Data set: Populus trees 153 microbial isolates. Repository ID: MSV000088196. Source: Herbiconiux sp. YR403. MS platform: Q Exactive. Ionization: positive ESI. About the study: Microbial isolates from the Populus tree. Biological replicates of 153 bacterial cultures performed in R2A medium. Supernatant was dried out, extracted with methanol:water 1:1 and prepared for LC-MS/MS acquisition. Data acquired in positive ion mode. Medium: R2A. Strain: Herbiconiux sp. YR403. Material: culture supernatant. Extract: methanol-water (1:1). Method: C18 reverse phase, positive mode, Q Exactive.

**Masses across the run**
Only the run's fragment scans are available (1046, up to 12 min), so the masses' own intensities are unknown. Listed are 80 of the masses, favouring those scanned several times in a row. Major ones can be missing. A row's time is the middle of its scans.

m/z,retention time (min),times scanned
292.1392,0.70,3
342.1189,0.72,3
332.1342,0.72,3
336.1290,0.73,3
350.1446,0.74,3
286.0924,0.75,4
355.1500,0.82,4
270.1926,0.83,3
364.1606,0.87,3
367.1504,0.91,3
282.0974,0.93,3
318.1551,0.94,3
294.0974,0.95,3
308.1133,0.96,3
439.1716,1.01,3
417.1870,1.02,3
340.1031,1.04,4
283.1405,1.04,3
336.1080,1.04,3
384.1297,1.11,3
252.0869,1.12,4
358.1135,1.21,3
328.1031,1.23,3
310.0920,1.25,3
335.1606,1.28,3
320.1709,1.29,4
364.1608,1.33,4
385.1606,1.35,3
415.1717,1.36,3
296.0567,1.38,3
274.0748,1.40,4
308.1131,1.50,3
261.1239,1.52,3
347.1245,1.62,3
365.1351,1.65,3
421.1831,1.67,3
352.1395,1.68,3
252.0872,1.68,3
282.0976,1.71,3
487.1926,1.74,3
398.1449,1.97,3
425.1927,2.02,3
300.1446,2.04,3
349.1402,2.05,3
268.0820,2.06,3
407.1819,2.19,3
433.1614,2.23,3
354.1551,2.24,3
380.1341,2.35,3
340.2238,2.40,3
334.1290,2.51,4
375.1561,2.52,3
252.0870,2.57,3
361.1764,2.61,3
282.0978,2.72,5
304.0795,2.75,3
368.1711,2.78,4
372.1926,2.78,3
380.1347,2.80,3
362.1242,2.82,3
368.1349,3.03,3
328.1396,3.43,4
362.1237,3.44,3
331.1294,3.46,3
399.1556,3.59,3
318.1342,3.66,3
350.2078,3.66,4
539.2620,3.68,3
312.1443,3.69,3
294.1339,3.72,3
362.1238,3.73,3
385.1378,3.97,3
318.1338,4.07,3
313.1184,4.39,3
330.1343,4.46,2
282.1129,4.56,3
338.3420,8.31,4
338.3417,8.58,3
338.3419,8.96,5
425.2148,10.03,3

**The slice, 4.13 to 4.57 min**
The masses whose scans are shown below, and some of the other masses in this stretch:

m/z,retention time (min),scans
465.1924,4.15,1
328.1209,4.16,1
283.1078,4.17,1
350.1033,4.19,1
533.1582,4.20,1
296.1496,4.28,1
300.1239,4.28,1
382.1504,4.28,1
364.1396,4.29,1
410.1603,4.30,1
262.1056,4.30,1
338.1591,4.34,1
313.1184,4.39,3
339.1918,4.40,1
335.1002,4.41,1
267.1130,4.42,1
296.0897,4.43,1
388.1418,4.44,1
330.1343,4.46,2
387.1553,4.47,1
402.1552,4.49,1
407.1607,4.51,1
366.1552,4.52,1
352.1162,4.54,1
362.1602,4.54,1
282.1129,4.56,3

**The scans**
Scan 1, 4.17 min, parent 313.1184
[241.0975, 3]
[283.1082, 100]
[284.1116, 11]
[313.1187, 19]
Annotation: Best ion formula, uncertain: C17H17N2O4+.
Fragment ions:
m/z 283.1082 C16H15N2O3+ (CH2O lost)
m/z 313.1187 C17H17N2O4+ precursor

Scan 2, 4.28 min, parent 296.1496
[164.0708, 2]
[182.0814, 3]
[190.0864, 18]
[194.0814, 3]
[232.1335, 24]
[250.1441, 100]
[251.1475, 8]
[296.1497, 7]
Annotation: Likely formula C15H21NO5 ([M+H]+, ion C15H22NO5+).
Fragment ions:
m/z 190.0864 C11H12NO2+
m/z 232.1335 C14H18NO2+ (CH2O2 + H2O lost)
m/z 250.1441 C14H20NO3+ (CH2O2 lost)
m/z 296.1497 C15H22NO5+ precursor

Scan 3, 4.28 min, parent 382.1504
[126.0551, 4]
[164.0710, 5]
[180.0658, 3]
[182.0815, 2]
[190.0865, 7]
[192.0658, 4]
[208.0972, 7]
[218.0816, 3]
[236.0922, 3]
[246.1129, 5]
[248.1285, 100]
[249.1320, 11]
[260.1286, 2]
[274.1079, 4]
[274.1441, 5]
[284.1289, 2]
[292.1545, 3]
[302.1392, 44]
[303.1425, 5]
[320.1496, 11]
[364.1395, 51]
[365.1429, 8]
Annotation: Ion formula C18H24NO8+; adduct and structure open.
Fragment ions:
m/z 164.0710 C9H10NO2+
m/z 190.0865 C11H12NO2+
m/z 208.0972 C11H14NO3+
m/z 246.1129 C14H16NO3+
m/z 248.1285 C14H18NO3+
m/z 274.1441 C16H20NO3+
m/z 302.1392 C17H20NO4+ (CH4O4 lost)
m/z 320.1496 C17H22NO5+ (CH2O3 lost)
m/z 364.1395 C18H22NO7+ (H2O lost)

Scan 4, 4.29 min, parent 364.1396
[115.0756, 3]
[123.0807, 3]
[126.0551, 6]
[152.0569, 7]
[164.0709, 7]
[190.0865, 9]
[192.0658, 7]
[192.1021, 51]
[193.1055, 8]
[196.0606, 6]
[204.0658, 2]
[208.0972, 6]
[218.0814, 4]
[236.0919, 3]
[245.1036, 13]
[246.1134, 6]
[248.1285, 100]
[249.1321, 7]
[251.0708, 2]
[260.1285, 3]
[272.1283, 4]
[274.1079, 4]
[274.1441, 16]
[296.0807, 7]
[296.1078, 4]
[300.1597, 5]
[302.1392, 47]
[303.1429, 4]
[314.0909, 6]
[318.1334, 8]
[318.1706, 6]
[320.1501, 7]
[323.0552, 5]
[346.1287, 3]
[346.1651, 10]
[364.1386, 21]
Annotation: Likely formula C18H21NO7 ([M+H]+, ion C18H22NO7+).
Fragment ions:
m/z 164.0709 C9H10NO2+
m/z 190.0865 C11H12NO2+
m/z 192.0658 C10H10NO3+
m/z 192.1021 C11H14NO2+
m/z 196.0606 C9H10NO4+
m/z 208.0972 C11H14NO3+
m/z 246.1134 C14H16NO3+
m/z 248.1285 C14H18NO3+
m/z 274.1441 C16H20NO3+ (C2H2O4 lost)
m/z 302.1392 C17H20NO4+ (CH2O3 lost)
m/z 318.1334 C17H20NO5+ (CH2O2 lost)
m/z 320.1501 C17H22NO5+ (CO2 lost)
m/z 364.1386 C18H22NO7+ precursor

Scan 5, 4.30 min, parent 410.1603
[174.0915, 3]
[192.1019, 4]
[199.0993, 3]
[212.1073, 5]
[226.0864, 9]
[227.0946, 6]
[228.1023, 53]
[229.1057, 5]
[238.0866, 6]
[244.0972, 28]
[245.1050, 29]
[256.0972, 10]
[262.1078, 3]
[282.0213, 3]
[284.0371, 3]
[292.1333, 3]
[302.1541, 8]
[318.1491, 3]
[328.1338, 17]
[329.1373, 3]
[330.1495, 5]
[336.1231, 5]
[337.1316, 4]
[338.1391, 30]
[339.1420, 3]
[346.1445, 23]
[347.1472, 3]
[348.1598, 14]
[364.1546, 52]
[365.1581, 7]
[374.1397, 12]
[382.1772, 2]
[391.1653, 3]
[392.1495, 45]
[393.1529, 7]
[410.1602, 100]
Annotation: Likely formula C23H23NO6 ([M+H]+, ion C23H24NO6+).
Fragment ions:
m/z 174.0915 C11H12NO+
m/z 192.1019 C11H14NO2+
m/z 212.1073 C14H14NO+
m/z 226.0864 C14H12NO2+
m/z 227.0946 C14H13NO2+•
m/z 228.1023 C14H14NO2+
m/z 238.0866 C15H12NO2+
m/z 244.0972 C14H14NO3+
m/z 245.1050 C14H15NO3+•
m/z 256.0972 C15H14NO3+
m/z 262.1078 C14H16NO4+
m/z 292.1333 C19H18NO2+
m/z 302.1541 C21H20NO+
m/z 318.1491 C21H20NO2+ (C2H4O4 lost)
m/z 328.1338 C22H18NO2+
m/z 330.1495 C22H20NO2+ (CH4O4 lost)
m/z 336.1231 C20H18NO4+ (C3H6O2 lost)
m/z 338.1391 C20H20NO4+ (C3H4O2 lost)
m/z 346.1445 C22H20NO3+ (CH2O2 + H2O lost)
m/z 348.1598 C22H22NO3+ (CH2O3 lost)
m/z 364.1546 C22H22NO4+ (CH2O2 lost)
m/z 374.1397 C23H20NO4+ (2 H2O lost)
m/z 392.1495 C23H22NO5+ (H2O lost)
m/z 410.1602 C23H24NO6+ precursor

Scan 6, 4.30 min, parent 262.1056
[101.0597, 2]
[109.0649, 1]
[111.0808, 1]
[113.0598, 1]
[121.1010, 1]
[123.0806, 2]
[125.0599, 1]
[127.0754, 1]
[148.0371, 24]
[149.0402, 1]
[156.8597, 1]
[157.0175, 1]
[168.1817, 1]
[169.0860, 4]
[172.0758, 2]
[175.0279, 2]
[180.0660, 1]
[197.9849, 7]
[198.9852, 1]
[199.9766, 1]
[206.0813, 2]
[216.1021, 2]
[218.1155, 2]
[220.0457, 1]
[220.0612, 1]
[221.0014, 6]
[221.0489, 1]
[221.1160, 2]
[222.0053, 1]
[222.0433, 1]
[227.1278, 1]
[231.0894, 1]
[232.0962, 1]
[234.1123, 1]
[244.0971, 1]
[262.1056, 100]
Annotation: Likely formula C12H17NO4 ([M+Na]+, ion C12H17NNaO4+). Likely class: Carboxylic acids and derivatives.
Fragment ions:
m/z 101.0597 C5H9O2+
m/z 109.0649 C7H9O+
m/z 113.0598 C6H9O2+
m/z 123.0806 C8H11O+
m/z 127.0754 C7H11O2+
m/z 148.0371 C6H7NNaO2+
m/z 169.0860 C9H13O3+ (C3H4NNaO lost)
m/z 172.0758 C11H10NO+
m/z 206.0813 C11H12NO3+
m/z 218.1155 C11H17NNaO2+ (CO2 lost)
m/z 262.1056 C12H17NNaO4+ precursor

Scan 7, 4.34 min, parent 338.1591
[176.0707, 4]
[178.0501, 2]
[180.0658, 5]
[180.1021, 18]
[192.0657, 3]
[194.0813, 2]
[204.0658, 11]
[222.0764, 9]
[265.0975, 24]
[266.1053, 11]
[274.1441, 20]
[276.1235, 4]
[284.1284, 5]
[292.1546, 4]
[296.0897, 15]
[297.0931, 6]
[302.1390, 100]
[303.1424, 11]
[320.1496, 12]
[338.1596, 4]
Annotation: Best ion formula, uncertain: C17H24NO6+.
Fragment ions:
m/z 180.0658 C9H10NO3+
m/z 180.1021 C10H14NO2+
m/z 204.0658 C11H10NO3+
m/z 222.0764 C11H12NO4+
m/z 274.1441 C16H20NO3+ (CH2O2 + H2O lost)
m/z 276.1235 C15H18NO4+ (C2H6O2 lost)
m/z 284.1284 C17H18NO3+ (3 H2O lost)
m/z 302.1390 C17H20NO4+ (2 H2O lost)
m/z 320.1496 C17H22NO5+ (H2O lost)
m/z 338.1596 C17H24NO6+ precursor

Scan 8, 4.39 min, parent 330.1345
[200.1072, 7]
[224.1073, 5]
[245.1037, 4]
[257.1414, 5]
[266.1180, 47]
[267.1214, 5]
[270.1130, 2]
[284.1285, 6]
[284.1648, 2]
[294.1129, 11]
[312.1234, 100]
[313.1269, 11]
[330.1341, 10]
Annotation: Likely formula C18H19NO5 ([M+H]+, ion C18H20NO5+). Likely class: Carboxylic acids and derivatives.
Fragment ions:
m/z 200.1072 C13H14NO+
m/z 224.1073 C15H14NO+
m/z 266.1180 C17H16NO2+ (CH2O2 + H2O lost)
m/z 284.1285 C17H18NO3+ (CH2O2 lost)
m/z 294.1129 C18H16NO3+ (2 H2O lost)
m/z 312.1234 C18H18NO4+ (H2O lost)
m/z 330.1341 C18H20NO5+ precursor

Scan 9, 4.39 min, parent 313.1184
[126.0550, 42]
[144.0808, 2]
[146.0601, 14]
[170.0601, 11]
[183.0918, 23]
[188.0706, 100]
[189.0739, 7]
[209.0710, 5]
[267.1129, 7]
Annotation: Likely formula C17H16N2O4 ([M+H]+, ion C17H17N2O4+).
Fragment ions:
m/z 146.0601 C9H8NO+
m/z 170.0601 C11H8NO+
m/z 183.0918 C12H11N2+
m/z 188.0706 C11H10NO2+
m/z 209.0710 C13H9N2O+
m/z 267.1129 C16H15N2O2+ (CH2O2 lost)
Structure candidates for C17H16N2O4 [M+H]+, most likely first:
Calipyridone C, Cc1cc(O)cc(=O)n1C(Cc1c[nH]c2ccccc12)C(=O)O, p=50%
not listed, p=50%

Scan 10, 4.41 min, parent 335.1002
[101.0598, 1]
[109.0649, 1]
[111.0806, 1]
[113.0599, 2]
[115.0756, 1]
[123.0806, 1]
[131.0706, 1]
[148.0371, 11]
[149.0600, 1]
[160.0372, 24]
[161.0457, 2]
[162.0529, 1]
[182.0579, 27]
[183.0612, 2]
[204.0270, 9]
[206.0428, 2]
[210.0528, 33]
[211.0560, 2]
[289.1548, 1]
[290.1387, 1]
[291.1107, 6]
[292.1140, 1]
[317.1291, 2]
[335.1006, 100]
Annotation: Elutes with scan 9, and the two masses fit one molecule, C17H16N2O4, as [M+H]+ there and [M+Na]+ here. The ion is then C17H16N2NaO4+.
Fragment ions:
m/z 101.0598 C5H9O2+
m/z 113.0599 C6H9O2+
m/z 148.0371 C6H7NNaO2+
m/z 160.0372 C7H7NNaO2+
m/z 162.0529 C7H9NNaO2+
m/z 182.0579 C10H9NNaO+
m/z 204.0270 C8H7NNaO4+
m/z 206.0428 C8H9NNaO4+
m/z 210.0528 C11H9NNaO2+
m/z 291.1107 C16H16N2NaO2+ (CO2 lost)
m/z 335.1006 C17H16N2NaO4+ precursor

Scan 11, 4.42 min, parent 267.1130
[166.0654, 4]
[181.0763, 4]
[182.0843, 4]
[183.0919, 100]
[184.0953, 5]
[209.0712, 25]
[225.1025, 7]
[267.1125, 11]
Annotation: Ion formula C16H15N2O2+; adduct and structure open.
Fragment ions:
m/z 183.0919 C12H11N2+ (C4H4O2 lost)
m/z 209.0712 C13H9N2O+ (C3H6O lost)
m/z 225.1025 C14H13N2O+ (C2H2O lost)
m/z 267.1125 C16H15N2O2+ precursor

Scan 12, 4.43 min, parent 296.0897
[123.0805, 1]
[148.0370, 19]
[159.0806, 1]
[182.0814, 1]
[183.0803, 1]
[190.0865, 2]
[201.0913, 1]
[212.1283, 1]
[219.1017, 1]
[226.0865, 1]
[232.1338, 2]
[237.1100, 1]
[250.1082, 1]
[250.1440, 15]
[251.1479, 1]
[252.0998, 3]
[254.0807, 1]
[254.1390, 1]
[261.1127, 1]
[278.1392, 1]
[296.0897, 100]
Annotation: Likely formula C15H15NO4 ([M+Na]+, ion C15H15NNaO4+).
Fragment ions:
m/z 123.0805 C8H11O+
m/z 148.0370 C6H7NNaO2+
m/z 182.0814 C9H12NO3+
m/z 190.0865 C11H12NO2+
m/z 201.0913 C13H13O2+ (C2H2NNaO2 lost)
m/z 219.1017 C13H15O3+ (C2NNaO lost)
m/z 226.0865 C14H12NO2+ (CH3NaO2 lost)
m/z 252.0998 C14H15NNaO2+ (CO2 lost)
m/z 254.0807 C15H12NO3+
m/z 296.0897 C15H15NNaO4+ precursor

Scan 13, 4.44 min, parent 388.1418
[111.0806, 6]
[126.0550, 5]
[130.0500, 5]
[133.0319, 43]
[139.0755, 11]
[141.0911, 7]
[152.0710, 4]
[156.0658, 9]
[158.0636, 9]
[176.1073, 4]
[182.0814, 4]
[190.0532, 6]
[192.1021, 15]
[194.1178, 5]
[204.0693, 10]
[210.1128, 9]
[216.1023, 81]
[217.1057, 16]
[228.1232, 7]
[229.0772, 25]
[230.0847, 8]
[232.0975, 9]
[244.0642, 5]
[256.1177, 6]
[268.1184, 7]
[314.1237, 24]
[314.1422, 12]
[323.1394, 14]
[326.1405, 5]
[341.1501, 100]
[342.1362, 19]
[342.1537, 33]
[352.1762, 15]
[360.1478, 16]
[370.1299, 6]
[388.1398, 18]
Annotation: Mass differences fit CO to 360.1478, CH2O2 to 342.1362, C2H2O3 to 314.1422. Small ions: 156.0658 C7H10NO3+, 141.0911 C8H13O2+, 111.0806 C7H11O+.

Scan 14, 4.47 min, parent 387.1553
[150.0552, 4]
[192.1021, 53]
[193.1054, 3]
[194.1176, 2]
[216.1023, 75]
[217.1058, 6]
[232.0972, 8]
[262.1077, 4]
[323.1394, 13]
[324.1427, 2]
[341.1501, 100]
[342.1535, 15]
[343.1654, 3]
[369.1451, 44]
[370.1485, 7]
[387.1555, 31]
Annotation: Best ion formula, uncertain: C20H23N2O6+.
Fragment ions:
m/z 150.0552 C8H8NO2+
m/z 192.1021 C11H14NO2+
m/z 216.1023 C13H14NO2+
m/z 232.0972 C13H14NO3+
m/z 323.1394 C19H19N2O3+ (CH2O2 + H2O lost)
m/z 341.1501 C19H21N2O4+ (CH2O2 lost)
m/z 369.1451 C20H21N2O5+ (H2O lost)
m/z 387.1555 C20H23N2O6+ precursor

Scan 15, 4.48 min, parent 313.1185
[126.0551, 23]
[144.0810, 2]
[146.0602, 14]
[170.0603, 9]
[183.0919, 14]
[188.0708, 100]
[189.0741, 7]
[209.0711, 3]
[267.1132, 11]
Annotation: Likely formula C17H16N2O4 ([M+H]+, ion C17H17N2O4+).
Fragment ions:
m/z 146.0602 C9H8NO+
m/z 170.0603 C11H8NO+
m/z 183.0919 C12H11N2+
m/z 188.0708 C11H10NO2+
m/z 267.1132 C16H15N2O2+ (CH2O2 lost)
Structure candidates for C17H16N2O4 [M+H]+, most likely first:
Calipyridone C, Cc1cc(O)cc(=O)n1C(Cc1c[nH]c2ccccc12)C(=O)O, p=50%
not listed, p=50%

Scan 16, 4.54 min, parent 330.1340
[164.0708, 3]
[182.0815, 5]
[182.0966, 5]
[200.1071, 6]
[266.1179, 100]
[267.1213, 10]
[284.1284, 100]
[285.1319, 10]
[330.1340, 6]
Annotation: Likely formula C18H19NO5 ([M+H]+, ion C18H20NO5+).
Fragment ions:
m/z 182.0815 C9H12NO3+
m/z 182.0966 C13H12N+
m/z 200.1071 C13H14NO+
m/z 266.1179 C17H16NO2+ (CH2O2 + H2O lost)
m/z 284.1284 C17H18NO3+ (CH2O2 lost)
m/z 330.1340 C18H20NO5+ precursor
Structure candidates for C18H19NO5 [M+H]+, most likely first:
O=C(O)C(Cc1ccccc1)NC(Cc1ccc(O)cc1)C(=O)O, p=12%
O=C(O)C(Cc1ccccc1)N1C(=O)C2C3CC4C(OC1C42)C3O, p=6%
not listed, p=82%

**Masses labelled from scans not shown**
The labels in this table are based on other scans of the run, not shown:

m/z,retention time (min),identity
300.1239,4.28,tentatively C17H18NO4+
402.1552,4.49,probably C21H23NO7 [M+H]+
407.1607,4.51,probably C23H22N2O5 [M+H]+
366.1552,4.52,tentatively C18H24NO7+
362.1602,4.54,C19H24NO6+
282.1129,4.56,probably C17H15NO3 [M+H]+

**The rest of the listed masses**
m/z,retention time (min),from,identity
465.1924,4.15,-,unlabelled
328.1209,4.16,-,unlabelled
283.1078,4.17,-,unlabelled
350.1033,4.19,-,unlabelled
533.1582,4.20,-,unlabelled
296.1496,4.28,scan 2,probably C15H21NO5 [M+H]+
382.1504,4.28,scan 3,C18H24NO8+
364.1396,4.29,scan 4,probably C18H21NO7 [M+H]+
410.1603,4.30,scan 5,probably C23H23NO6 [M+H]+
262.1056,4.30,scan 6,probably C12H17NO4 [M+Na]+
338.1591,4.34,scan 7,tentatively C17H24NO6+
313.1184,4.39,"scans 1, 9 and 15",probably C17H16N2O4 [M+H]+
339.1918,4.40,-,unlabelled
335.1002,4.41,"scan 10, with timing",probably [M+Na]+ of the molecule that gives 313.1184 (C17H16N2O4)
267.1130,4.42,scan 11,C16H15N2O2+
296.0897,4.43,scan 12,probably C15H15NO4 [M+Na]+
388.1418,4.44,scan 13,unlabelled
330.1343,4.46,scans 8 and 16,probably C18H19NO5 [M+H]+
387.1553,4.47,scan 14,tentatively C20H23N2O6+
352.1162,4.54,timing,probably [M+Na]+ of the molecule that gives 330.1343 (C18H19NO5)

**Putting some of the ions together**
- At 4.39 min, 2 masses probably come from one molecule, C17H16N2O4: 313.1184 [M+H]+ and 335.1002 [M+Na]+.
- At 4.46 min, 2 masses probably come from one molecule, C18H19NO5: 330.1343 [M+H]+ and 352.1162 [M+Na]+.